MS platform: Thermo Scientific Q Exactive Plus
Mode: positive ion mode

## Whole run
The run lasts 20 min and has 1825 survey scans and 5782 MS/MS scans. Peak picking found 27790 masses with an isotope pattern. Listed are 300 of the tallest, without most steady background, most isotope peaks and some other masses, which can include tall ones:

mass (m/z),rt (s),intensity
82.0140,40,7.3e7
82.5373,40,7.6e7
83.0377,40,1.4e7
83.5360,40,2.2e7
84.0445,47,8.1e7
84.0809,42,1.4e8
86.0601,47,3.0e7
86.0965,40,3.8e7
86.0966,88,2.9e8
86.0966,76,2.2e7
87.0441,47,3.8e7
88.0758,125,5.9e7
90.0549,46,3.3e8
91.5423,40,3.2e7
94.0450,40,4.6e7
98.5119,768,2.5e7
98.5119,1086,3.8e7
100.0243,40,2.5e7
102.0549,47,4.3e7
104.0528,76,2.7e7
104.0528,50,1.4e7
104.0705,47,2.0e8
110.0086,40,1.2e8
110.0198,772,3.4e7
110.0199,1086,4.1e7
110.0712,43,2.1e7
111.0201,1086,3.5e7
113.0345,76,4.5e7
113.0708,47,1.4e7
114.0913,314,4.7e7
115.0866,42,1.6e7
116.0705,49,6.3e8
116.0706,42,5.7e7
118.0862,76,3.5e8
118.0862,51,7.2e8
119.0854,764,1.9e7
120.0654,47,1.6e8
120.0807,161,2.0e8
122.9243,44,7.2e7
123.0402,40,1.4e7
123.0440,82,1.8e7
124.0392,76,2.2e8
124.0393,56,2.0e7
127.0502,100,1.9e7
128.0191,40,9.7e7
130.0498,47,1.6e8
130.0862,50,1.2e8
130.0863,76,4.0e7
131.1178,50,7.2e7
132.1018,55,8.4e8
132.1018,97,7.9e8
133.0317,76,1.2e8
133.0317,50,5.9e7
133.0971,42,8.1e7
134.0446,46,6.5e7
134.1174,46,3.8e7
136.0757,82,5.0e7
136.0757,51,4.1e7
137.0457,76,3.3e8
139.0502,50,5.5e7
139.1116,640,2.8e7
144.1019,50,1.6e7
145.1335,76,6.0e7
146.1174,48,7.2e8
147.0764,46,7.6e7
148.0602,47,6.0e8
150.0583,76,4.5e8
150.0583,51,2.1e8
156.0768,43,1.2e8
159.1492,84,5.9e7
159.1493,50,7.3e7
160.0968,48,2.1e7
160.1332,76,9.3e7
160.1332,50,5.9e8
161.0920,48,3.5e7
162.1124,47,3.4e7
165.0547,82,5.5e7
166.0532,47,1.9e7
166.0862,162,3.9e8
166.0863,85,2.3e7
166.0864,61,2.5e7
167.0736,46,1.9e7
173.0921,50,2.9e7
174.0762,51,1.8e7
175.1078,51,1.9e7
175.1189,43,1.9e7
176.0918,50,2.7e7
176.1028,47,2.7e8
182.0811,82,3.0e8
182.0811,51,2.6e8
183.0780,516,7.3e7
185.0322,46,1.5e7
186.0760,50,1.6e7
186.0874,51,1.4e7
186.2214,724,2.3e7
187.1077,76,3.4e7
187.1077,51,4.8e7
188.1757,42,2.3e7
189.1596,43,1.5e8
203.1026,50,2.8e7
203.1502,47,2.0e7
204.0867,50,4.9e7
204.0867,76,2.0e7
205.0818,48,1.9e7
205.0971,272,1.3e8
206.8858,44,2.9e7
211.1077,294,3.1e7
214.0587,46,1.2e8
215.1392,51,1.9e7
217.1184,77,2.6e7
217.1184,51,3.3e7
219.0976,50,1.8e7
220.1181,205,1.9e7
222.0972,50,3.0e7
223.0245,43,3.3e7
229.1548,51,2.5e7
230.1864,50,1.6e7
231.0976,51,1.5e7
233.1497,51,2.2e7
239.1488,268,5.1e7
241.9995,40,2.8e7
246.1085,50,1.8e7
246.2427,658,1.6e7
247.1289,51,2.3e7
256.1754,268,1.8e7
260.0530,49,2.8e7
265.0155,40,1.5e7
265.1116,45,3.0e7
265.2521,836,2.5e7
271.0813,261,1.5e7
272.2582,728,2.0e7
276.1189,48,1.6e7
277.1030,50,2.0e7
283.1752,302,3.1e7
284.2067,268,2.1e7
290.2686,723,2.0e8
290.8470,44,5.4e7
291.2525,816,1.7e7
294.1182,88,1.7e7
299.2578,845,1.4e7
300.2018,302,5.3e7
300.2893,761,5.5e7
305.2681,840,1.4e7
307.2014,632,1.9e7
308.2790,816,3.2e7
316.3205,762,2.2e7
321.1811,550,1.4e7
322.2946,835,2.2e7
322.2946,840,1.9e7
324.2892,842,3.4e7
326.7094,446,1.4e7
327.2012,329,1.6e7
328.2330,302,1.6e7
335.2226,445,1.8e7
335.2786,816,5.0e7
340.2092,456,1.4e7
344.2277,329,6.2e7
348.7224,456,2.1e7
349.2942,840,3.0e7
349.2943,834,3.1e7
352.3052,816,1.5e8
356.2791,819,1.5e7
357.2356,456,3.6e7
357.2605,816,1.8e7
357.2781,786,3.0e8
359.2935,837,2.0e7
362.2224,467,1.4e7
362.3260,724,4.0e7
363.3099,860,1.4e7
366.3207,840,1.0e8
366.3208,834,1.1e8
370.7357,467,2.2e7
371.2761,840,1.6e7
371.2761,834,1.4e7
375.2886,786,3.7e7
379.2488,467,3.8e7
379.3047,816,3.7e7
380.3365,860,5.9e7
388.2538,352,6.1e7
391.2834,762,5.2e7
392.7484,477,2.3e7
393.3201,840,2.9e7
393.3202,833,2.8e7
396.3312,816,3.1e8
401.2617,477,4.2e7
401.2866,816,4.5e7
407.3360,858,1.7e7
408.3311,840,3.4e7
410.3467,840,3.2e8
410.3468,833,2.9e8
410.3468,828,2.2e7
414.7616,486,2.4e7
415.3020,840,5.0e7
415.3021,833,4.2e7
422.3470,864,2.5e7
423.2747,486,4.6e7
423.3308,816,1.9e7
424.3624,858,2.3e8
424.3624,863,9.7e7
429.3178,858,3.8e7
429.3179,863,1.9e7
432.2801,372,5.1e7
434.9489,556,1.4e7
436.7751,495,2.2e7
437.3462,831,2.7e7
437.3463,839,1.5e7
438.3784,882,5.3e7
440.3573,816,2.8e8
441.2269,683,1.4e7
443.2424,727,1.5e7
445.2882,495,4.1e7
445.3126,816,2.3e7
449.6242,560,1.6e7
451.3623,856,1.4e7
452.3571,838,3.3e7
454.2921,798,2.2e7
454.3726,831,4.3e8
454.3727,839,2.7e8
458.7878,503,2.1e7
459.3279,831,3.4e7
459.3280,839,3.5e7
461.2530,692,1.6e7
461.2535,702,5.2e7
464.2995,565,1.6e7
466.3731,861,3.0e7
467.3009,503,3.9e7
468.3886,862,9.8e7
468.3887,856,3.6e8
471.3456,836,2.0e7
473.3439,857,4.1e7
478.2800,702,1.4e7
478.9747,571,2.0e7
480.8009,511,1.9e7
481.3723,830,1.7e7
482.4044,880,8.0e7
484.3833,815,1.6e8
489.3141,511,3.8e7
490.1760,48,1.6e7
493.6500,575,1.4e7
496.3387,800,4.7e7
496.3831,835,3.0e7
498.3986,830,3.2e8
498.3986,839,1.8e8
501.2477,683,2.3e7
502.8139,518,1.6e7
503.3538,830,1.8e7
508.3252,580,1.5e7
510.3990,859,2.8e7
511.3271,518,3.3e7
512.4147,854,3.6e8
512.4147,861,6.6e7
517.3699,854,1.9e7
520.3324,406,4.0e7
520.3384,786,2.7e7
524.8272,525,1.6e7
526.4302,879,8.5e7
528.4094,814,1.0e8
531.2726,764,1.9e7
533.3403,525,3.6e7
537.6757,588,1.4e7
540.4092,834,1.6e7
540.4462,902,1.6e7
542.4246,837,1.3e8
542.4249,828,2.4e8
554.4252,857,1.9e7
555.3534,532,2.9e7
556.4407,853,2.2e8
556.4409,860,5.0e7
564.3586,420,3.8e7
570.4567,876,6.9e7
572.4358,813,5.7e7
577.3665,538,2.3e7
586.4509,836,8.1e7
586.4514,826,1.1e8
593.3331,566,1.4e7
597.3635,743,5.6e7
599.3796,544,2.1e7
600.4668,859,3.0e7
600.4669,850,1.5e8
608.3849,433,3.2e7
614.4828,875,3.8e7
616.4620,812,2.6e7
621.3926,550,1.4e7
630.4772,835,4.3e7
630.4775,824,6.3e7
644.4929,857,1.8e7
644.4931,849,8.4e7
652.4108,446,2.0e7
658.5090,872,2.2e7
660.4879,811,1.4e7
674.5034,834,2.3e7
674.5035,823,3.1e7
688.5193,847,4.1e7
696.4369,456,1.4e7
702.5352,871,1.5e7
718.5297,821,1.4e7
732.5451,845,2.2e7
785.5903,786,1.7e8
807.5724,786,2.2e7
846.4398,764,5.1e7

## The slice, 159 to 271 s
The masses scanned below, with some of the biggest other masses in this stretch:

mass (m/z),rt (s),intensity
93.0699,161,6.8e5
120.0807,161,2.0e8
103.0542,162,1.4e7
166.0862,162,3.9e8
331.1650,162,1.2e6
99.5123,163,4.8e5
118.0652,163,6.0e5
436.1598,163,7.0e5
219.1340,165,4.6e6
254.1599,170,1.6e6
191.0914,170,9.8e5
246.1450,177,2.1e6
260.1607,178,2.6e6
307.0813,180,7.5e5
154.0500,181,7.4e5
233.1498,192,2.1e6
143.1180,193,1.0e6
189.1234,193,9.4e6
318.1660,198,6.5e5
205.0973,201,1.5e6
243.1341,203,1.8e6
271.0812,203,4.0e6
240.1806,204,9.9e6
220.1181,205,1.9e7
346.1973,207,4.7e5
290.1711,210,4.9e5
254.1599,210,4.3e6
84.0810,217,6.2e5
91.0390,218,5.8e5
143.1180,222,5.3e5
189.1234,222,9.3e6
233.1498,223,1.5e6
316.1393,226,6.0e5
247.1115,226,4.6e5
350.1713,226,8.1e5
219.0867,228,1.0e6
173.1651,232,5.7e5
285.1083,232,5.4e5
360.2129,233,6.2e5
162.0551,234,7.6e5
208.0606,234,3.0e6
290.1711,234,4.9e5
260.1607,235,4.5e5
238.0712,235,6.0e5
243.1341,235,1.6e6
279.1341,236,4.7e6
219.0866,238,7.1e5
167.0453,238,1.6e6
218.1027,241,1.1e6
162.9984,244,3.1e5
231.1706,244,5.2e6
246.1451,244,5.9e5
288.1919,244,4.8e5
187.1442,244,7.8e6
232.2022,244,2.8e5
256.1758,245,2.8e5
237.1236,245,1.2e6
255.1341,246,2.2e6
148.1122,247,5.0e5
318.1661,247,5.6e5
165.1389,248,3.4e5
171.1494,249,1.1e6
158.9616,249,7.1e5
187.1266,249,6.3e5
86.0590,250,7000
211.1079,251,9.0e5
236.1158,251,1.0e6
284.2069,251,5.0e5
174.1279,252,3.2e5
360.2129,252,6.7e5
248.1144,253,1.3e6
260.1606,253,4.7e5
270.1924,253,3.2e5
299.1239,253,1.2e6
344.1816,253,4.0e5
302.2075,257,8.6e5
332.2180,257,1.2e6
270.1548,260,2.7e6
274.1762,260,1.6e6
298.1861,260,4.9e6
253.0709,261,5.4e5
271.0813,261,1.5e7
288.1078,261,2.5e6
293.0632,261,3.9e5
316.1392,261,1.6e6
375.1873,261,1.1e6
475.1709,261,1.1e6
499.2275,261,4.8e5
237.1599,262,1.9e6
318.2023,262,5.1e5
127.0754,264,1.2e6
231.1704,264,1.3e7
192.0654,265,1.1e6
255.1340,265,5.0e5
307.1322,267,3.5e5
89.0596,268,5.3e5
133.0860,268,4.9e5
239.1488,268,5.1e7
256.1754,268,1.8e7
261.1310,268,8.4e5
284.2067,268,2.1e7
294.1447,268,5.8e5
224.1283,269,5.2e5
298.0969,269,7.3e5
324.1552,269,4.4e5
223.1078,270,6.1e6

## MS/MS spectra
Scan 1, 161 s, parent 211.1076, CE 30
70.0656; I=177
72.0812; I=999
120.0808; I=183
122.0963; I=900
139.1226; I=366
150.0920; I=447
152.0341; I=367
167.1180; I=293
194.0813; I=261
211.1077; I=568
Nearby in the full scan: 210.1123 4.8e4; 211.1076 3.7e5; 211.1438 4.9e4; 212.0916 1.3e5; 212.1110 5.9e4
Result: C10H15N2O3+; most likely C10H14N2O3 as [M+H]+. No structure assigned.
Peak assignments: 70.0656 C4H8N+; 72.0812 C4H10N+; 120.0808 C8H10N+; 122.0963 C8H12N+; 139.1226 C8H15N2+; 150.0920 C9H12NO+; 152.0341 C7H6NO3+; 167.1180 C9H15N2O+; 194.0813 C10H12NO3+; 211.1077 C10H15N2O3+ precursor
Chance of each structure for C10H14N2O3 [M+H]+: 0.12 NCCCCn1c(C=O)ccc1C(=O)O (in silico); 0.88 other

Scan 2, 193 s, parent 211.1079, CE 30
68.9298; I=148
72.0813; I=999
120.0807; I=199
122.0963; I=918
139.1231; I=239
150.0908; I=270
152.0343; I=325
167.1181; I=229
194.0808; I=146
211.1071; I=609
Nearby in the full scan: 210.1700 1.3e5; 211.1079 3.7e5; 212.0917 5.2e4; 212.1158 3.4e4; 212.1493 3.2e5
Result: C10H15N2O3+; most likely C10H14N2O3 as [M+H]+. No structure assigned.
Peak assignments: 72.0813 C4H10N+; 120.0807 C8H10N+; 122.0963 C8H12N+; 139.1231 C8H15N2+; 150.0908 C9H12NO+; 152.0343 C7H6NO3+; 167.1181 C9H15N2O+; 194.0808 C10H12NO3+; 211.1071 C10H15N2O3+ precursor
Chance of each structure for C10H14N2O3 [M+H]+: 0.12 NCCCCn1c(C=O)ccc1C(=O)O (in silico); 0.88 other

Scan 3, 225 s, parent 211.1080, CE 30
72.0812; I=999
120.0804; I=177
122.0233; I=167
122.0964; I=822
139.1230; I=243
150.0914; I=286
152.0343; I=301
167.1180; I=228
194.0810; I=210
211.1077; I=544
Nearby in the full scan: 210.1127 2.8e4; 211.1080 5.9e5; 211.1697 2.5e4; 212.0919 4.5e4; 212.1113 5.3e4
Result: C10H15N2O3+; most likely C10H14N2O3 as [M+H]+. No structure assigned.
Peak assignments: 72.0812 C4H10N+; 120.0804 C8H10N+; 122.0233 C6H4NO2+; 122.0964 C8H12N+; 139.1230 C8H15N2+; 150.0914 C9H12NO+; 152.0343 C7H6NO3+; 167.1180 C9H15N2O+; 194.0810 C10H12NO3+; 211.1077 C10H15N2O3+ precursor
Chance of each structure for C10H14N2O3 [M+H]+: 0.12 NCCCCn1c(C=O)ccc1C(=O)O (in silico); 0.88 other

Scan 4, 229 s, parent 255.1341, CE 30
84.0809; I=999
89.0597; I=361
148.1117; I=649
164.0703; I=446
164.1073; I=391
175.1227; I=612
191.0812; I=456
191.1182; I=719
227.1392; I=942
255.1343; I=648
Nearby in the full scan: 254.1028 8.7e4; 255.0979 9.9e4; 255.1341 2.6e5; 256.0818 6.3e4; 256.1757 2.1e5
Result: C12H19N2O4+; most likely C12H18N2O4 as [M+H]+. No structure assigned.
Peak assignments: 84.0809 C5H10N+; 89.0597 C4H9O2+; 148.1117 C10H14N+; 164.0703 C9H10NO2+; 164.1073 C10H14NO+; 175.1227 C11H15N2+; 191.0812 C10H11N2O2+; 191.1182 C11H15N2O+; 227.1392 C11H19N2O3+; 255.1343 C12H19N2O4+ precursor

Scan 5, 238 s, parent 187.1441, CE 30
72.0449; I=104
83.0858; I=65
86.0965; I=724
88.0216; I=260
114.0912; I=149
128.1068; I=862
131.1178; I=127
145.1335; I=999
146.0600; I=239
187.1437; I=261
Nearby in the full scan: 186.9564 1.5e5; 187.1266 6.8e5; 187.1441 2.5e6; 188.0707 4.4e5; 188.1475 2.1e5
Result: C9H18N2O2, seen as [M+H]+. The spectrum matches N-(5-acetamidopentyl)acetamide, CC(=O)NCCCCCNC(C)=O (MSI level 2).
Peak assignments: 72.0449 C3H6NO+; 86.0965 C5H12N+; 114.0912 C6H12NO+ (piece *CCCCNC(C)=O); 128.1068 C7H14NO+ (piece *CCCCCNC(C)=O); 131.1178 C6H15N2O+; 145.1335 C7H17N2O+; 187.1437 C9H19N2O2+ precursor

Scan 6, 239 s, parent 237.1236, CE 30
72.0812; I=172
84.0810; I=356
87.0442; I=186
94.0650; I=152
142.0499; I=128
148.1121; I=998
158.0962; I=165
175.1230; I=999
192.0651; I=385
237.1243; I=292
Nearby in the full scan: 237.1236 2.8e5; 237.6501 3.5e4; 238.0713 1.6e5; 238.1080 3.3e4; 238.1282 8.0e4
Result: Ion formula C12H17N2O3+; adduct and structure open.
Peak assignments: 72.0812 C4H10N+; 84.0810 C5H10N+; 87.0442 C4H7O2+; 94.0650 C6H8N+; 142.0499 C6H8NO3+; 148.1121 C10H14N+; 158.0962 C11H12N+; 175.1230 C11H15N2+; 192.0651 C10H10NO3+; 237.1243 C12H17N2O3+ precursor
Chance of each structure for C12H18N2O4 [M+H-H2O]+: 0.25 pyrraline, NC(CCCCn1c(C=O)ccc1CO)C(=O)O; 0.75 other

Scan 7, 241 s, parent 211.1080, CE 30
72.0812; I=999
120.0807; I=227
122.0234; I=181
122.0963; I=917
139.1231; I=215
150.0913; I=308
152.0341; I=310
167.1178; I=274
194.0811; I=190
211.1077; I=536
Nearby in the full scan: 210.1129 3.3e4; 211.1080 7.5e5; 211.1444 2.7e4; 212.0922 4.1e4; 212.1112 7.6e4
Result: C10H15N2O3+; most likely C10H14N2O3 as [M+H]+. No structure assigned.
Peak assignments: 72.0812 C4H10N+; 120.0807 C8H10N+; 122.0234 C6H4NO2+; 122.0963 C8H12N+; 139.1231 C8H15N2+; 150.0913 C9H12NO+; 152.0341 C7H6NO3+; 167.1178 C9H15N2O+; 194.0811 C10H12NO3+; 211.1077 C10H15N2O3+ precursor
Chance of each structure for C10H14N2O3 [M+H]+: 0.12 NCCCCn1c(C=O)ccc1C(=O)O (in silico); 0.88 other

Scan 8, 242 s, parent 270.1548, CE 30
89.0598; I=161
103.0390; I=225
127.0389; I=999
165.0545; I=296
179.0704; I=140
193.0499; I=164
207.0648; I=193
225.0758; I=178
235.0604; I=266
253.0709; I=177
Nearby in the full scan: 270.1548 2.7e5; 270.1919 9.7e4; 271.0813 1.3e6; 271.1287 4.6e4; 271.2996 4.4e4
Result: Tentative composition C10H24NO7+.
Peak assignments: 89.0598 C4H9O2+; 103.0390 C4H7O3+; 127.0389 C6H7O3+

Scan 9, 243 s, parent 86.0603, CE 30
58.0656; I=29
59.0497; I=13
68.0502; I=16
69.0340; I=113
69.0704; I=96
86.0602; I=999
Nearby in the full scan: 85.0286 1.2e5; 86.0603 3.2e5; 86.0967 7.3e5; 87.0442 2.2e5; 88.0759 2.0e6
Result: Tentatively 2-Pyrrolidinone, OC1=NCCC1 (C4H7NO, [M+H]+). The spectrum may be mixed.
Peak assignments: 58.0656 C3H8N+; 59.0497 C3H7O+; 68.0502 C4H6N+; 69.0340 C4H5O+; 86.0602 C4H8NO+ precursor
Chance of each structure: 0.55 2-Pyrrolidinone, OC1=NCCC1 as [M+H]+; 0.03 gamma-Aminobutyric acid, NCCCC(=O)O as [M+H-H2O]+; 0.42 other

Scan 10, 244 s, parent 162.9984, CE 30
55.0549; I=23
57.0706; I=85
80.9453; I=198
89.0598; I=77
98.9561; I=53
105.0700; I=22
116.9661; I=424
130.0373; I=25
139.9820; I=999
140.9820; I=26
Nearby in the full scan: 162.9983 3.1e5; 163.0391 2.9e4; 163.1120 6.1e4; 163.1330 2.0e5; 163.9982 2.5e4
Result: Reads as inorganic or metal-containing ion. The spectrum may be mixed.

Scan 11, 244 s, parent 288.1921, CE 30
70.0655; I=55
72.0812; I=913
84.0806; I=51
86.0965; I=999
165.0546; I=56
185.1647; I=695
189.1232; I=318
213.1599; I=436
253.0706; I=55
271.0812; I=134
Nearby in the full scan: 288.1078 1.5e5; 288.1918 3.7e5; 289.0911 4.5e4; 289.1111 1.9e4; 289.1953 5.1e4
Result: Tentatively Ile-Val-Gly, CCC(C)C(N)C(=O)NC(C(=O)NCC(=O)O)C(C)C or a related isomer (C13H25N3O4, [M+H]+). Likely class: Polypeptides.
Peak assignments: 70.0655 C4H8N+; 72.0812 C4H10N+; 84.0806 C5H10N+; 86.0965 C5H12N+; 185.1647 C10H21N2O+; 189.1232 C8H17N2O3+; 213.1599 C11H21N2O2+
Chance of each structure for C13H25N3O4 [M+H]+: 0.40 Ile-Val-Gly, CCC(C)C(N)C(=O)NC(C(=O)NCC(=O)O)C(C)C; 0.04 Val-Ile-Gly, CCC(C)C(NC(=O)C(N)C(C)C)C(=O)NCC(=O)O; 0.56 other

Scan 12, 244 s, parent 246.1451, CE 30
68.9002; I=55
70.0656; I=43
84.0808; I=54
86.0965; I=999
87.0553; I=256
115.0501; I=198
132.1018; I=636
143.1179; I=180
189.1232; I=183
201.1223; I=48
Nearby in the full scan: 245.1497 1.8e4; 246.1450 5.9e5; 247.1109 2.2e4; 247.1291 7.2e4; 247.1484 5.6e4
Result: Tentatively Gly-Gly-Leu, CC(C)CC(NC(=O)CNC(=O)CN)C(=O)O or a related isomer (C10H19N3O4, [M+H]+). Likely class: Carboxylic acids and derivatives.
Peak assignments: 70.0656 C4H8N+; 84.0808 C5H10N+; 86.0965 C5H12N+; 87.0553 C3H7N2O+; 115.0501 C4H7N2O2+; 132.1018 C6H14NO2+; 143.1179 C7H15N2O+; 189.1232 C8H17N2O3+

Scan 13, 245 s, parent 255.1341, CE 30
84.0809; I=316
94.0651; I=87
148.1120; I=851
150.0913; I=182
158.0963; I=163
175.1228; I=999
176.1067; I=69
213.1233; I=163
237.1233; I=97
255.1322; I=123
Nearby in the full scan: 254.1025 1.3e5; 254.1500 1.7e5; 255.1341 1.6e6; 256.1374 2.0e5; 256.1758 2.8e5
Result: Tentatively pyrraline, NC(CCCCn1c(C=O)ccc1CO)C(=O)O (C12H18N2O4, [M+H]+). Likely class: Carboxylic acids and derivatives.
Peak assignments: 84.0809 C5H10N+; 94.0651 C6H8N+; 148.1120 C10H14N+; 150.0913 C9H12NO+; 158.0963 C11H12N+; 175.1228 C11H15N2+; 176.1067 C11H14NO+; 213.1233 C10H17N2O3+; 237.1233 C12H17N2O3+; 255.1322 C12H19N2O4+ precursor
Chance of each structure for C12H18N2O4 [M+H]+: 0.68 pyrraline, NC(CCCCn1c(C=O)ccc1CO)C(=O)O; 0.04 NC(CCCCc1cc(CO)[nH]c1C=O)C(=O)O; 0.28 other

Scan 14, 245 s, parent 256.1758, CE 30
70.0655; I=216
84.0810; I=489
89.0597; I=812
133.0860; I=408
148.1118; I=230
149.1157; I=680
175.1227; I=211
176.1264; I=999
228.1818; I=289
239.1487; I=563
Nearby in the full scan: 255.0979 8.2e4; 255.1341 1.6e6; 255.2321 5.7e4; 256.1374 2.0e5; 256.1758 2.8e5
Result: Ion formula C10H26NO6+; adduct and structure open. This scan alone may not settle the call. The spectrum may be mixed.

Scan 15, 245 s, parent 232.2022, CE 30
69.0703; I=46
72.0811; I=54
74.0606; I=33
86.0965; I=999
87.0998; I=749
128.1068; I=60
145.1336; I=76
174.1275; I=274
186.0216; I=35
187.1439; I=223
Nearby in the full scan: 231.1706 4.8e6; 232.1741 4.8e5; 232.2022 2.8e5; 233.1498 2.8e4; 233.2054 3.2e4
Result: Tentative composition C11H26N3O2+. The call may need more than this one scan. The spectrum may be mixed.
Peak assignments: 69.0703 C5H9+; 72.0811 C4H10N+; 86.0965 C5H12N+; 128.1068 C7H14NO+; 145.1336 C7H17N2O+; 187.1439 C9H19N2O2+

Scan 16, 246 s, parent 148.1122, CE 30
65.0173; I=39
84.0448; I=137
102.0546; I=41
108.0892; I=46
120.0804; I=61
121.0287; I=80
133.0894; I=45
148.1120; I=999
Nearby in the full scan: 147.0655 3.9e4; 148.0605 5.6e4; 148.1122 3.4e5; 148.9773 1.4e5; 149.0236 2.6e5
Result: Comes out with scan 13, which has this ion among its fragments, so it may be a piece broken off in the ion source. Going by this scan only: C10H14N+; most likely C10H13N as [M+H]+. No structure assigned.

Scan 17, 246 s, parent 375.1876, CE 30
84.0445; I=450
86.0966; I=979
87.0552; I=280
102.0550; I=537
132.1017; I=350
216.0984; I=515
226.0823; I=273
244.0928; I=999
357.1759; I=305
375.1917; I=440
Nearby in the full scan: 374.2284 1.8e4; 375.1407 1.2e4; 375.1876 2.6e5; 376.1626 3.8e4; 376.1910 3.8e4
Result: Tentatively Asn-Glu-Ile, CCC(C)C(NC(=O)C(CCC(=O)O)NC(=O)C(N)CC(N)=O)C(=O)O or a related isomer (C15H26N4O7, [M+H]+). Likely class: Polypeptides.
Peak assignments: 84.0445 C4H6NO+; 86.0966 C5H12N+; 87.0552 C3H7N2O+; 102.0550 C4H8NO2+; 132.1017 C6H14NO2+; 216.0984 C8H14N3O4+; 226.0823 C9H12N3O4+; 244.0928 C9H14N3O5+; 357.1759 C15H25N4O6+; 375.1917 C15H27N4O7+ precursor
Chance of each structure for C15H26N4O7 [M+H]+: 0.34 Asn-Glu-Ile, CCC(C)C(NC(=O)C(CCC(=O)O)NC(=O)C(N)CC(N)=O)C(=O)O; 0.03 Asn-Glu-Leu, CC(C)CC(NC(=O)C(CCC(=O)O)NC(=O)C(N)CC(N)=O)C(=O)O; 0.63 other

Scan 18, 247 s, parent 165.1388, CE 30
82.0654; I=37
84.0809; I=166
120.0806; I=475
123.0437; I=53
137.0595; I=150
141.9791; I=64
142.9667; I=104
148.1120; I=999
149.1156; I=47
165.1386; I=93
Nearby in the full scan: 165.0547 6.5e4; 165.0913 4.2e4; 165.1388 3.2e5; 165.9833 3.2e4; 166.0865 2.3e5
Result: Ion formula C10H17N2+; adduct and structure open.
Peak assignments: 84.0809 C5H10N+; 120.0806 C8H10N+; 148.1120 C10H14N+; 165.1386 C10H17N2+ precursor

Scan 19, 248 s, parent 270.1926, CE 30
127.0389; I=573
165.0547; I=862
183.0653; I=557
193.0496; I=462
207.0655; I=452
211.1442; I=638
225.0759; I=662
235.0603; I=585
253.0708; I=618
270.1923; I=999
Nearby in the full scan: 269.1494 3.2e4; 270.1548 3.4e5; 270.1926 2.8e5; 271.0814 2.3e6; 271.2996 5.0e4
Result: Ion formula C12H24N5O2+; adduct and structure open. This scan alone may not settle the call. Some main peaks are unassigned, so the spectrum may be mixed. The spectrum may be mixed.

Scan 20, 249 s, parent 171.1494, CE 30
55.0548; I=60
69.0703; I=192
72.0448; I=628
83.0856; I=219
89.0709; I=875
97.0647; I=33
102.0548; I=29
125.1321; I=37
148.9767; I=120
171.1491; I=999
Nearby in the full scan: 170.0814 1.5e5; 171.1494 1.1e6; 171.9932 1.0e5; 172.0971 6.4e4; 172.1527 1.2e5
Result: C9H19N2O+; most likely C9H18N2O as [M+H]+. No structure assigned.
Peak assignments: 55.0548 C4H7+; 69.0703 C5H9+; 72.0448 C3H6NO+; 83.0856 C6H11+; 89.0709 C3H9N2O+; 171.1491 C9H19N2O+ precursor
Chance of each structure for C9H18N2O [M+H]+: 0.27 3-Cyclohexyl-1,1-dimethylurea, CN(C)C(=O)NC1CCCCC1; 0.73 other

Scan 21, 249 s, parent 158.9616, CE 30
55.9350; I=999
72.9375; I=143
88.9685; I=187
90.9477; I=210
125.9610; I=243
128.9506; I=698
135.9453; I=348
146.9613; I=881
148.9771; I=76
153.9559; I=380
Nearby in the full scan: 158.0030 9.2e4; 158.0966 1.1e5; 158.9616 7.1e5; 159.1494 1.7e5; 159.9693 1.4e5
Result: Reads as salt cluster ion.

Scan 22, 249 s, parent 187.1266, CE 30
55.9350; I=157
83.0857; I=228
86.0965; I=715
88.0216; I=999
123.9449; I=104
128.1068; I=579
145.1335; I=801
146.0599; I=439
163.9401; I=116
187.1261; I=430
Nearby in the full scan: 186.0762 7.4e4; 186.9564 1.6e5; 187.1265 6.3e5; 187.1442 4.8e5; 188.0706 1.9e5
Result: Ion formula C9H19N2S+; adduct and structure open. This scan alone may not settle the call. The spectrum may be mixed.

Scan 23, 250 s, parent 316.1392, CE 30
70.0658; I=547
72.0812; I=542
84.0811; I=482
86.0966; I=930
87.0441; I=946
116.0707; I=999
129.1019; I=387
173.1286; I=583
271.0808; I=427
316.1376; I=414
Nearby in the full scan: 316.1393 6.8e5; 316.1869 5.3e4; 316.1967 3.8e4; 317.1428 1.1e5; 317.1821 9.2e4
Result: Tentative composition C14H22NO7+. The call may need more than this one scan.
Peak assignments: 87.0441 C4H7O2+; 271.0808 C12H15O7+; 316.1376 C14H22NO7+ precursor

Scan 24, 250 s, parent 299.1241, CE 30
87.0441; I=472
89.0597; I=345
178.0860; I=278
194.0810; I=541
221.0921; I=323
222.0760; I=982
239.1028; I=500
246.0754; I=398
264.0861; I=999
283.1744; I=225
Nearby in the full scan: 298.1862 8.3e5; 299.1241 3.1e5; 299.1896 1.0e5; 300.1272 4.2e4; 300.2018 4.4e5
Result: Tentative composition C13H19N2O6+.
Peak assignments: 87.0441 C4H7O2+; 89.0597 C4H9O2+; 178.0860 C10H12NO2+; 194.0810 C10H12NO3+; 221.0921 C11H13N2O3+; 222.0760 C11H12NO4+; 239.1028 C11H15N2O4+; 246.0754 C13H12NO4+; 264.0861 C13H14NO5+
Chance of each structure for C13H15NO6 [M+NH4]+: 0.16 O=C(O)CCc1cc(O)c2n(c1=O)C(C(=O)O)CCC2; 0.84 other

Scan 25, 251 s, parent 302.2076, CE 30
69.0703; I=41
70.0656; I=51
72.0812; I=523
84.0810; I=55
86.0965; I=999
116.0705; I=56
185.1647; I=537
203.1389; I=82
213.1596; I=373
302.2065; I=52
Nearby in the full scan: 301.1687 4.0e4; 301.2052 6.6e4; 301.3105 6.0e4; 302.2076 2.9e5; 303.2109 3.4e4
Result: Tentatively Ile-Val-Ala, CCC(C)C(N)C(=O)NC(C(=O)NC(C)C(=O)O)C(C)C or a related isomer (C14H27N3O4, [M+H]+). Likely class: Polypeptides.
Peak assignments: 69.0703 C5H9+; 70.0656 C4H8N+; 72.0812 C4H10N+; 84.0810 C5H10N+; 86.0965 C5H12N+; 116.0705 C5H10NO2+; 185.1647 C10H21N2O+; 203.1389 C9H19N2O3+; 213.1596 C11H21N2O2+; 302.2065 C14H28N3O4+ precursor
Chance of each structure for C14H27N3O4 [M+H]+: 0.24 Ile-Val-Ala, CCC(C)C(N)C(=O)NC(C(=O)NC(C)C(=O)O)C(C)C; 0.04 Val-Ile-Ala, CCC(C)C(NC(=O)C(N)C(C)C)C(=O)NC(C)C(=O)O; 0.03 Leu-Val-Ala, CC(C)CC(N)C(=O)NC(C(=O)NC(C)C(=O)O)C(C)C; 0.69 other

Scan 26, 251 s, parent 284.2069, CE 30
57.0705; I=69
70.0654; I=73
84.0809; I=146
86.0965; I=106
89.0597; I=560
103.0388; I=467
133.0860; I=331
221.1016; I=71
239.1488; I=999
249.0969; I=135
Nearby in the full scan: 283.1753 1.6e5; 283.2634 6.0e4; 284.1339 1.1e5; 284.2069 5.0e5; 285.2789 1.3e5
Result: C12H30NO6+; most likely C12H26O6 as [M+NH4]+. No structure assigned.
Peak assignments: 57.0705 C4H9+; 89.0597 C4H9O2+; 103.0388 C4H7O3+; 239.1488 C10H23O6+

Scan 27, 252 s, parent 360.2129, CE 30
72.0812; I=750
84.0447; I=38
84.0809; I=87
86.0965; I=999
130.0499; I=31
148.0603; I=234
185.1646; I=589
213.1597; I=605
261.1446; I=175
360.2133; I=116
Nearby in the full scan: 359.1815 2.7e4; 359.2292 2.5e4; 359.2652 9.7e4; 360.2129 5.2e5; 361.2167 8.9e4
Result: C16H30N3O6+; most likely C16H29N3O6 as [M+H]+. No structure assigned. Likely class: Polypeptides.
Peak assignments: 72.0812 C4H10N+; 84.0809 C5H10N+; 86.0965 C5H12N+; 148.0603 C5H10NO4+; 185.1646 C10H21N2O+; 213.1597 C11H21N2O2+; 261.1446 C11H21N2O5+; 360.2133 C16H30N3O6+ precursor
Chance of each structure for C16H29N3O6 [M+H]+: 0.48 Ile-Val-Glu, CCC(C)C(N)C(=O)NC(C(=O)NC(CCC(=O)O)C(=O)O)C(C)C; 0.06 Leu-Val-Glu, CC(C)CC(N)C(=O)NC(C(=O)NC(CCC(=O)O)C(=O)O)C(C)C; 0.04 Val-Ile-Glu, CCC(C)C(NC(=O)C(N)C(C)C)C(=O)NC(CCC(=O)O)C(=O)O; 0.42 other

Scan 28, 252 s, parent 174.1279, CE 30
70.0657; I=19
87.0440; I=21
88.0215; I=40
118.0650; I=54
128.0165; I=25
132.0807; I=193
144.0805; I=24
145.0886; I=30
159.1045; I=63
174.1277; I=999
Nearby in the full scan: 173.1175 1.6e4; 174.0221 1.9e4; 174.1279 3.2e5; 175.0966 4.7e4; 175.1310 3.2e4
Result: Tentatively 2,2,4-Trimethyl-1,2-dihydroquinoline, CC1=CC(C)(C)Nc2ccccc21 (C12H15N, [M+H]+). Likely class: Quinolines and derivatives.
Peak assignments: 70.0657 C4H8N+; 118.0650 C8H8N+; 132.0807 C9H10N+; 144.0805 C10H10N+; 145.0886 C10H11N+•; 159.1045 C11H13N+•; 174.1277 C12H16N+ precursor
Chance of each structure for C12H15N [M+H]+: 0.63 2,2,4-Trimethyl-1,2-dihydroquinoline, CC1=CC(C)(C)Nc2ccccc21; 0.37 other

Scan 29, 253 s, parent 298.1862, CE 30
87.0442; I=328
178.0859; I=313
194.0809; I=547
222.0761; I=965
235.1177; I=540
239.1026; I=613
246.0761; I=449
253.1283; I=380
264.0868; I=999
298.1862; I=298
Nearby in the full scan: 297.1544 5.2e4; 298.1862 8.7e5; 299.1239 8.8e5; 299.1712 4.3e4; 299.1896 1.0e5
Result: Ion formula C12H28NO7+; adduct and structure open. This scan alone may not settle the call. Some main peaks are unassigned, so the spectrum may be mixed.

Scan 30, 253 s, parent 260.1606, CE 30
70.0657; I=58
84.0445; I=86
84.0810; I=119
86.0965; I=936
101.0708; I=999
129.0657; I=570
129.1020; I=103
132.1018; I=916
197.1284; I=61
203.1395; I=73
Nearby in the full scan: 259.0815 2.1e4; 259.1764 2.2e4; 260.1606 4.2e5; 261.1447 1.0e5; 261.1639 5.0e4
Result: C11H22N3O4+; most likely C11H21N3O4 as [M+H]+. No structure assigned. Likely class: Carboxylic acids and derivatives.
Peak assignments: 70.0657 C4H8N+; 84.0445 C4H6NO+; 84.0810 C5H10N+; 86.0965 C5H12N+; 101.0708 C4H9N2O+; 129.0657 C5H9N2O2+; 129.1020 C6H13N2O+; 132.1018 C6H14NO2+; 197.1284 C10H17N2O2+; 203.1395 C9H19N2O3+

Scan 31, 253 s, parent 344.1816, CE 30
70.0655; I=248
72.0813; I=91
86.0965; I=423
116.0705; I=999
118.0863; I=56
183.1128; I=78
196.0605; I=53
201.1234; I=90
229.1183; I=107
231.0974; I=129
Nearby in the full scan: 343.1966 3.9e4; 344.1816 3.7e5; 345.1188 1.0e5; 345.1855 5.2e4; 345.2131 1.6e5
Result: C15H26N3O6+; most likely C15H25N3O6 as [M+H]+. No structure assigned. Likely class: Polypeptides.
Peak assignments: 70.0655 C4H8N+; 72.0813 C4H10N+; 86.0965 C5H12N+; 116.0705 C5H10NO2+; 118.0863 C5H12NO2+; 183.1128 C9H15N2O2+; 196.0605 C9H10NO4+; 201.1234 C9H17N2O3+; 229.1183 C10H17N2O4+; 231.0974 C9H15N2O5+
Chance of each structure for C15H25N3O6 [M+H]+: 0.49 Ile-Asp-Pro, CCC(C)C(N)C(=O)NC(CC(=O)O)C(=O)N1CCCC1C(=O)O; 0.11 Leu-Asp-Pro, CC(C)CC(N)C(=O)NC(CC(=O)O)C(=O)N1CCCC1C(=O)O; 0.40 other

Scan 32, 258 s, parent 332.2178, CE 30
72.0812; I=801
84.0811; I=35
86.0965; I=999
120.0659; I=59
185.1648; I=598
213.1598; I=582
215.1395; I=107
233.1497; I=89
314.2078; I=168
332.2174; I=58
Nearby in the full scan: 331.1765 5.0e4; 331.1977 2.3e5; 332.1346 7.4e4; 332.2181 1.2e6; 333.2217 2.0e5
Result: C15H30N3O5+; most likely C15H29N3O5 as [M+H]+. No structure assigned.
Peak assignments: 72.0812 C4H10N+; 86.0965 C5H12N+; 120.0659 C4H10NO3+; 185.1648 C10H21N2O+; 213.1598 C11H21N2O2+; 215.1395 C10H19N2O3+; 233.1497 C10H21N2O4+; 314.2078 C15H28N3O4+; 332.2174 C15H30N3O5+ precursor
Chance of each structure for C15H29N3O5 [M+H]+: 0.09 Leu-Val-Thr, CC(C)CC(N)C(=O)NC(C(=O)NC(C(=O)O)C(C)O)C(C)C; 0.03 Ile-Val-Thr, CCC(C)C(N)C(=O)NC(C(=O)NC(C(=O)O)C(C)O)C(C)C; 0.88 other

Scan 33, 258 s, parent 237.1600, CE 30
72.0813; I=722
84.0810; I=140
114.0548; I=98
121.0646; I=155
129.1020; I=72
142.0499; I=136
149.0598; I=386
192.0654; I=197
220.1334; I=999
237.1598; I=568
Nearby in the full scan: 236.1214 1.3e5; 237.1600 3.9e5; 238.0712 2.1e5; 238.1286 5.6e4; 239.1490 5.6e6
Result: C13H21N2O2+; most likely C13H20N2O2 as [M+H]+. No structure assigned.
Peak assignments: 72.0813 C4H10N+; 84.0810 C5H10N+; 114.0548 C5H8NO2+; 121.0646 C8H9O+; 129.1020 C6H13N2O+; 149.0598 C9H9O2+; 220.1334 C13H18NO2+; 237.1598 C13H21N2O2+ precursor
Chance of each structure for C13H20N2O2 [M+H]+: 0.16 N-(4-aminobutyl)-3-(2-hydroxyphenyl)propanamide, NCCCCNC(=O)CCc1ccccc1O; 0.12 N-(4-aminobutyl)-3-(4-hydroxyphenyl)propanimidic acid, NCCCCNC(=O)CCc1ccc(O)cc1; 0.72 other

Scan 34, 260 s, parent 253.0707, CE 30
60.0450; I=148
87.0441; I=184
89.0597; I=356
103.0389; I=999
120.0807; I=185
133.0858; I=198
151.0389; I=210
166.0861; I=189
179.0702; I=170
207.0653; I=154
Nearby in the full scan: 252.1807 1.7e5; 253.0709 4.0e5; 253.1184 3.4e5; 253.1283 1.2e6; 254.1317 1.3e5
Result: By mass alone: 103.0389 C4H7O3+, 89.0597 C4H9O2+, 87.0441 C4H7O2+, 60.0450 C2H6NO+. No confident formula. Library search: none. The spectrum may be mixed.

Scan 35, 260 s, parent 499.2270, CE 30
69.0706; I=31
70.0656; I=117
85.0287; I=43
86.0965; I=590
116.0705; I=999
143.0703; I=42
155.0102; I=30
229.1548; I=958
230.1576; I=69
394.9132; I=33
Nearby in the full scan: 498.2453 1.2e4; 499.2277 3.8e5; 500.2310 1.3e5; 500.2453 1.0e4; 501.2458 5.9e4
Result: By mass alone: 116.0705 C5H10NO2+, 86.0965 C5H12N+, 70.0656 C4H8N+. Tentative formulas, best first: C27H35N2O5S+ 0.16; C23H35N2O10+ 0.09. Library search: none.

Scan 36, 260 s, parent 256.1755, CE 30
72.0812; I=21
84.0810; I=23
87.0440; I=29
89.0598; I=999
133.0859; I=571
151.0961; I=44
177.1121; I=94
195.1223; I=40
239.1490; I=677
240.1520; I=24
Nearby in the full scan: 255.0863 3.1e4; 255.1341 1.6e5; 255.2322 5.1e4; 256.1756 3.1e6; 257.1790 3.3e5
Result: pentaethylene glycol, OCCOCCOCCOCCOCCO; C10H22O6, [M+NH4]+. No standard was run.
Peak assignments: 89.0598 C4H9O2+ (piece *CCOCCO); 151.0961 C6H15O4+ (piece *OCCOCCOCCO); 177.1121 C8H17O4+ (piece *CCOCCOCCOCCO); 195.1223 C8H19O5+ (piece *OCCOCCOCCOCCO); 239.1490 C10H23O6+
Chance of each structure for C10H22O6 [M+NH4]+: 0.91 pentaethylene glycol, OCCOCCOCCOCCOCCO; 0.09 other

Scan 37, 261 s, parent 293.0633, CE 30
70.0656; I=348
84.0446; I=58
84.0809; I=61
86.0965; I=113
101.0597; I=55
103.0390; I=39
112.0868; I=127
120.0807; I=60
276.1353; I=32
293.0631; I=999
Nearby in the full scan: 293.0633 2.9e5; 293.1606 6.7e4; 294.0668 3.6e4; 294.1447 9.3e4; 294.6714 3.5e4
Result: By mass alone: 112.0868 C5H10N3+, 103.0390 C4H7O3+, 101.0597 C5H9O2+, 86.0965 C5H12N+, 84.0809 C5H10N+, 84.0446 C4H6NO+, 70.0656 C4H8N+. No confident formula. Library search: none.

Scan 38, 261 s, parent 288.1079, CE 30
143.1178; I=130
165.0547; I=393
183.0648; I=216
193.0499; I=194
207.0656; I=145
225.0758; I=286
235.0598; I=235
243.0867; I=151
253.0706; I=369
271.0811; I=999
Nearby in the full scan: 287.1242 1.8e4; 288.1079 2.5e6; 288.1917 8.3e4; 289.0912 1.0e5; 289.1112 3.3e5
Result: Ion formula C12H18NO7+; adduct and structure open.
Peak assignments: 165.0547 C9H9O3+; 183.0648 C9H11O4+; 193.0499 C10H9O4+; 207.0656 C11H11O4+; 225.0758 C11H13O5+; 235.0598 C12H11O5+; 243.0867 C11H15O6+; 253.0706 C12H13O6+; 271.0811 C12H15O7+

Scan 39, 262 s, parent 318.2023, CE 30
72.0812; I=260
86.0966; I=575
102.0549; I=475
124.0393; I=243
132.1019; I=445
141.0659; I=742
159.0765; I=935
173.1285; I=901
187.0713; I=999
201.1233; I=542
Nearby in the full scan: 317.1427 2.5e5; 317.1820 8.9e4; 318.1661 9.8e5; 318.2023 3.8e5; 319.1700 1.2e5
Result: C14H28N3O5+; most likely C14H27N3O5 as [M+H]+. No structure assigned. Likely class: Polypeptides.
Peak assignments: 72.0812 C4H10N+; 86.0966 C5H12N+; 102.0549 C4H8NO2+; 124.0393 C6H6NO2+; 132.1019 C6H14NO2+; 141.0659 C6H9N2O2+; 159.0765 C6H11N2O3+; 173.1285 C8H17N2O2+; 187.0713 C7H11N2O4+; 201.1233 C9H17N2O3+
Chance of each structure for C14H27N3O5 [M+H]+: 0.15 Thr-Val-Val, CC(C)C(NC(=O)C(NC(=O)C(N)C(C)O)C(C)C)C(=O)O; 0.03 Ser-Leu-Val, CC(C)CC(NC(=O)C(N)CO)C(=O)NC(C(=O)O)C(C)C; 0.82 other

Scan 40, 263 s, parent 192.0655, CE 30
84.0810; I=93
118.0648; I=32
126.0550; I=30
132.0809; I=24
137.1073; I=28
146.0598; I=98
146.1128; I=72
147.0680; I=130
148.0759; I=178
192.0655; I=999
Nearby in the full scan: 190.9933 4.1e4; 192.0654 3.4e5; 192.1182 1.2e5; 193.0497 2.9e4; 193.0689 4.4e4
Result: C10H10NO3+; most likely C10H9NO3 as [M+H]+. No structure assigned.
Peak assignments: 118.0648 C8H8N+; 126.0550 C6H8NO2+; 146.0598 C9H8NO+; 147.0680 C9H9NO+•; 148.0759 C9H10NO+; 192.0655 C10H10NO3+ precursor

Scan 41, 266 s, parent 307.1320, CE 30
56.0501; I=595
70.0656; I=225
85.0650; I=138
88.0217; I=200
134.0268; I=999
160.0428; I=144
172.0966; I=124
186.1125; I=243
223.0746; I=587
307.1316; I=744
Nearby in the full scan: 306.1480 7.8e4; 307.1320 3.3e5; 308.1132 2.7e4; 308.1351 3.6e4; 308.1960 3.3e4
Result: [M+H]+ of C12H22N2O5S; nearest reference C(=O)(O)C(CCSCC(N)C(=O)O)NC(=O)CCCC, or a close isomer.
Peak assignments: 56.0501 C3H6N+; 70.0656 C4H8N+; 85.0650 C5H9O+; 88.0217 C3H6NS+; 134.0268 C4H8NO2S+; 160.0428 C6H10NO2S+; 172.0966 C8H14NO3+; 186.1125 C9H16NO3+; 223.0746 C7H15N2O4S+; 307.1316 C12H23N2O5S+ precursor

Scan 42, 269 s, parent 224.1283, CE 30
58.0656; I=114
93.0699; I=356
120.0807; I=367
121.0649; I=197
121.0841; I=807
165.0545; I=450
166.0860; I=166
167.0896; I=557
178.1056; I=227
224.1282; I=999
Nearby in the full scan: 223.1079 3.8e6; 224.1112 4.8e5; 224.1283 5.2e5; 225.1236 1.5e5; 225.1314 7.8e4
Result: Ion formula C12H18NO3+; adduct and structure open. This scan alone may not settle the call. The spectrum may be mixed.
Peak assignments: 58.0656 C3H8N+; 93.0699 C7H9+; 120.0807 C8H10N+; 121.0649 C8H9O+; 165.0545 C9H9O3+; 166.0860 C9H12NO2+; 224.1282 C12H18NO3+ precursor

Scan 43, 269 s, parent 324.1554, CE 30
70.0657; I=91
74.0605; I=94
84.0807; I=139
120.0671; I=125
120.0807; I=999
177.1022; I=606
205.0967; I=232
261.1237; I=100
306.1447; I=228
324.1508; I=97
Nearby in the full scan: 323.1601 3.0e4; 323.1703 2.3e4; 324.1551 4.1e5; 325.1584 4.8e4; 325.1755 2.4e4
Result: C15H22N3O5+; most likely C15H21N3O5 as [M+H]+. No structure assigned.
Peak assignments: 70.0657 C4H8N+; 74.0605 C3H8NO+; 84.0807 C5H10N+; 120.0807 C8H10N+; 177.1022 C10H13N2O+; 205.0967 C11H13N2O2+; 261.1237 C14H17N2O3+; 306.1447 C15H20N3O4+
Chance of each structure for C15H21N3O5 [M+H]+: 0.30 Gly-Phe-Thr, CC(O)C(NC(=O)C(Cc1ccccc1)NC(=O)CN)C(=O)O; 0.70 other

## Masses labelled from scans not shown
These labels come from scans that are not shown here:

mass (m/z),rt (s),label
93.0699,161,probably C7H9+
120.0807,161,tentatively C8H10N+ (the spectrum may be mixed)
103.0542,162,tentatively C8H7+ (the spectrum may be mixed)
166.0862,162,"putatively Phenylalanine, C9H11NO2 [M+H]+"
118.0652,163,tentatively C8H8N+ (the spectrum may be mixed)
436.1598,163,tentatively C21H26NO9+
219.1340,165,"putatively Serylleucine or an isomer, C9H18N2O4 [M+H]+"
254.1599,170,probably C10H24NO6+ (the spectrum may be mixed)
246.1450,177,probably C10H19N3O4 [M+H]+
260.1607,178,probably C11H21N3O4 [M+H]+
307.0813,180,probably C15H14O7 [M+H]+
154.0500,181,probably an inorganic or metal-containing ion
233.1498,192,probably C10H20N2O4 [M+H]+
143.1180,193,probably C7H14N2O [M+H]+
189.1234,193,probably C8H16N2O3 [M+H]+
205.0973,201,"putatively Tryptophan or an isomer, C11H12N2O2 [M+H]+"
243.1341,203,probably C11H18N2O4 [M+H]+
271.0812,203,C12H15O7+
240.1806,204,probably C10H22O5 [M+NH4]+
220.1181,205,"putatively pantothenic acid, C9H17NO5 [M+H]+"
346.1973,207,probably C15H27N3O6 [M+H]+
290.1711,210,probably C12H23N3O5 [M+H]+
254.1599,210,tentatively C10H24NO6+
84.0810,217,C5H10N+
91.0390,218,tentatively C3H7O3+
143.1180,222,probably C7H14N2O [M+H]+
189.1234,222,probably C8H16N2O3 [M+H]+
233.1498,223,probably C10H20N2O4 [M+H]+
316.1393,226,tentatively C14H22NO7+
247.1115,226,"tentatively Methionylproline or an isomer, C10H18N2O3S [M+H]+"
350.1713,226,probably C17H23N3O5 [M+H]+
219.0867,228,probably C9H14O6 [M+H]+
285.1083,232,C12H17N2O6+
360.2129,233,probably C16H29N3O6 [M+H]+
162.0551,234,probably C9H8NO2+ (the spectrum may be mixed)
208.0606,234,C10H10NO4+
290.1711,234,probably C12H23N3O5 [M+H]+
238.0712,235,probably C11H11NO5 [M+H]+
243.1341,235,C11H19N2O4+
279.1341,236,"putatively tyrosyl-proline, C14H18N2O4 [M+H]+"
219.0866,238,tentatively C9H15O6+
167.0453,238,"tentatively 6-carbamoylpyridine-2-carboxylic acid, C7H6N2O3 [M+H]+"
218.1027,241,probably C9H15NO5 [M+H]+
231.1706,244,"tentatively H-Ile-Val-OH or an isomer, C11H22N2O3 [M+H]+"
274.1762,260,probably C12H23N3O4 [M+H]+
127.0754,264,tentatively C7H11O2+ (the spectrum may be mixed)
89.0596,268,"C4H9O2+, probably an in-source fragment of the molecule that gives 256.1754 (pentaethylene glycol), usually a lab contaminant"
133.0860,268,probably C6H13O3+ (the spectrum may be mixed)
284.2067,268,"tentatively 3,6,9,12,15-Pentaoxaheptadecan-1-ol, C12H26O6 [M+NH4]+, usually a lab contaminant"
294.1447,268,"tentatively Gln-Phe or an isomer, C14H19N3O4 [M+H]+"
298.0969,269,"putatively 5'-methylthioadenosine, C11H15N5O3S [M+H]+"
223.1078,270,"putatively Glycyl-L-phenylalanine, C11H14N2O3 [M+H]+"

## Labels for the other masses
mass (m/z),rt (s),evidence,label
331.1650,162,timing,probably [2M+H]+ of the molecule that gives 166.0862 (putatively Phenylalanine)
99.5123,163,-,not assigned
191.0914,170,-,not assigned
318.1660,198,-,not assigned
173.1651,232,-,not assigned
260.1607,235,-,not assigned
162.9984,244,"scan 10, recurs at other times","probably an inorganic or metal-containing ion (perhaps background, or a peak's tail)"
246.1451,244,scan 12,"tentatively Gly-Gly-Leu or an isomer, C10H19N3O4 [M+H]+"
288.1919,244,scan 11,"tentatively Ile-Val-Gly or an isomer, C13H25N3O4 [M+H]+"
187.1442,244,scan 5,"putatively N-(5-acetamidopentyl)acetamide, C9H18N2O2 [M+H]+"
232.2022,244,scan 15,tentatively C11H26N3O2+ (the spectrum may be mixed)
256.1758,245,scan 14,probably C10H26NO6+ (the spectrum may be mixed)
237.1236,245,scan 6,C12H17N2O3+
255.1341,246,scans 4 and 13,"tentatively pyrraline, C12H18N2O4 [M+H]+"
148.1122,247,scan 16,probably C10H13N [M+H]+
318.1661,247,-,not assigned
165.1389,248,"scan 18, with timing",probably [M+NH4]+ of the molecule that gives 148.1122 (C10H13N)
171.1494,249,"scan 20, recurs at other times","probably C9H18N2O [M+H]+ (perhaps background, or a peak's tail)"
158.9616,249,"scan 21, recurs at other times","probably a salt cluster ion (perhaps background, or a peak's tail)"
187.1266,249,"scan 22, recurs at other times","probably C9H19N2S+ (the spectrum may be mixed) (perhaps background, or a peak's tail)"
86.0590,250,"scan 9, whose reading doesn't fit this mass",not assigned
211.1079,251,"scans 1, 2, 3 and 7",probably C10H14N2O3 [M+H]+
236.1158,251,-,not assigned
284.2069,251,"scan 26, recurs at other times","probably C12H26O6 [M+NH4]+ (perhaps background, or a peak's tail)"
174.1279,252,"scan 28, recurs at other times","tentatively 2,2,4-Trimethyl-1,2-dihydroquinoline, C12H15N [M+H]+, usually a lab contaminant (perhaps background, or a peak's tail)"
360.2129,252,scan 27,probably C16H29N3O6 [M+H]+
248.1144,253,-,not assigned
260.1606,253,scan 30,probably C11H21N3O4 [M+H]+
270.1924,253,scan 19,probably C12H24N5O2+ (the spectrum may be mixed)
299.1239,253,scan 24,tentatively C13H19N2O6+
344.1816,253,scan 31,probably C15H25N3O6 [M+H]+
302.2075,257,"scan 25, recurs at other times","tentatively Ile-Val-Ala or an isomer, C14H27N3O4 [M+H]+ (perhaps background, or a peak's tail)"
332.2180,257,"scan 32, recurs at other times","probably C15H29N3O5 [M+H]+ (perhaps background, or a peak's tail)"
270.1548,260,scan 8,tentatively C10H24NO7+
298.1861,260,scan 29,probably C12H28NO7+ (the spectrum may be mixed)
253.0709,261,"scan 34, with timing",probably an in-source fragment of the molecule that gives 288.1078 (C12H14O7)
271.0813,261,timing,probably [M+H]+ of the molecule that gives 288.1078 (C12H14O7)
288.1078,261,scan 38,"C12H18NO7+, which with 271.0813, 293.0632 and 253.0709 fits [M+NH4]+ of C12H14O7"
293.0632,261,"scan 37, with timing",probably [M+Na]+ of the molecule that gives 288.1078 (C12H14O7)
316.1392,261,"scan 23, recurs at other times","tentatively C14H22NO7+ (perhaps background, or a peak's tail)"
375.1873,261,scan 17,"tentatively Asn-Glu-Ile or an isomer, C15H26N4O7 [M+H]+"
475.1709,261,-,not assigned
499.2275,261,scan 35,not assigned
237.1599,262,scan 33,probably C13H20N2O2 [M+H]+
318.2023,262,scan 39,probably C14H27N3O5 [M+H]+
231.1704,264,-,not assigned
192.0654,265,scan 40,probably C10H9NO3 [M+H]+
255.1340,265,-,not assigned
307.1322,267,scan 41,"tentatively CCCCC(=O)NC(CCSCC(N)C(=O)O)C(=O)O or an isomer, C12H22N2O5S [M+H]+"
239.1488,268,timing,"probably [M+H]+ of the molecule that gives 256.1754 (pentaethylene glycol), usually a lab contaminant"
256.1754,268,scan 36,"pentaethylene glycol, C10H22O6 [M+NH4]+, usually a lab contaminant"
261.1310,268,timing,"probably [M+Na]+ of the molecule that gives 256.1754 (pentaethylene glycol), usually a lab contaminant"
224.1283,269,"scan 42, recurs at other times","probably C12H18NO3+ (the spectrum may be mixed) (perhaps background, or a peak's tail)"
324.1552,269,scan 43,probably C15H21N3O5 [M+H]+

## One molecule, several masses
- At 162 s, 2 masses probably come from one molecule, putatively Phenylalanine (C9H11NO2): 166.0862 [M+H]+ and 331.1650 [2M+H]+.
- At 247 s, 2 masses probably come from one molecule, C10H13N: 148.1122 [M+H]+ and 165.1389 [M+NH4]+.
- At 261 s, 4 masses probably come from one molecule, C12H14O7: 288.1078 [M+NH4]+, 271.0813 [M+H]+, 293.0632 [M+Na]+ and 253.0709 fragment.
- At 268 s, 4 masses probably come from one molecule, pentaethylene glycol (C10H22O6), usually a lab contaminant: 256.1754 [M+NH4]+, 239.1488 [M+H]+, 261.1310 [M+Na]+ and 89.0596 fragment.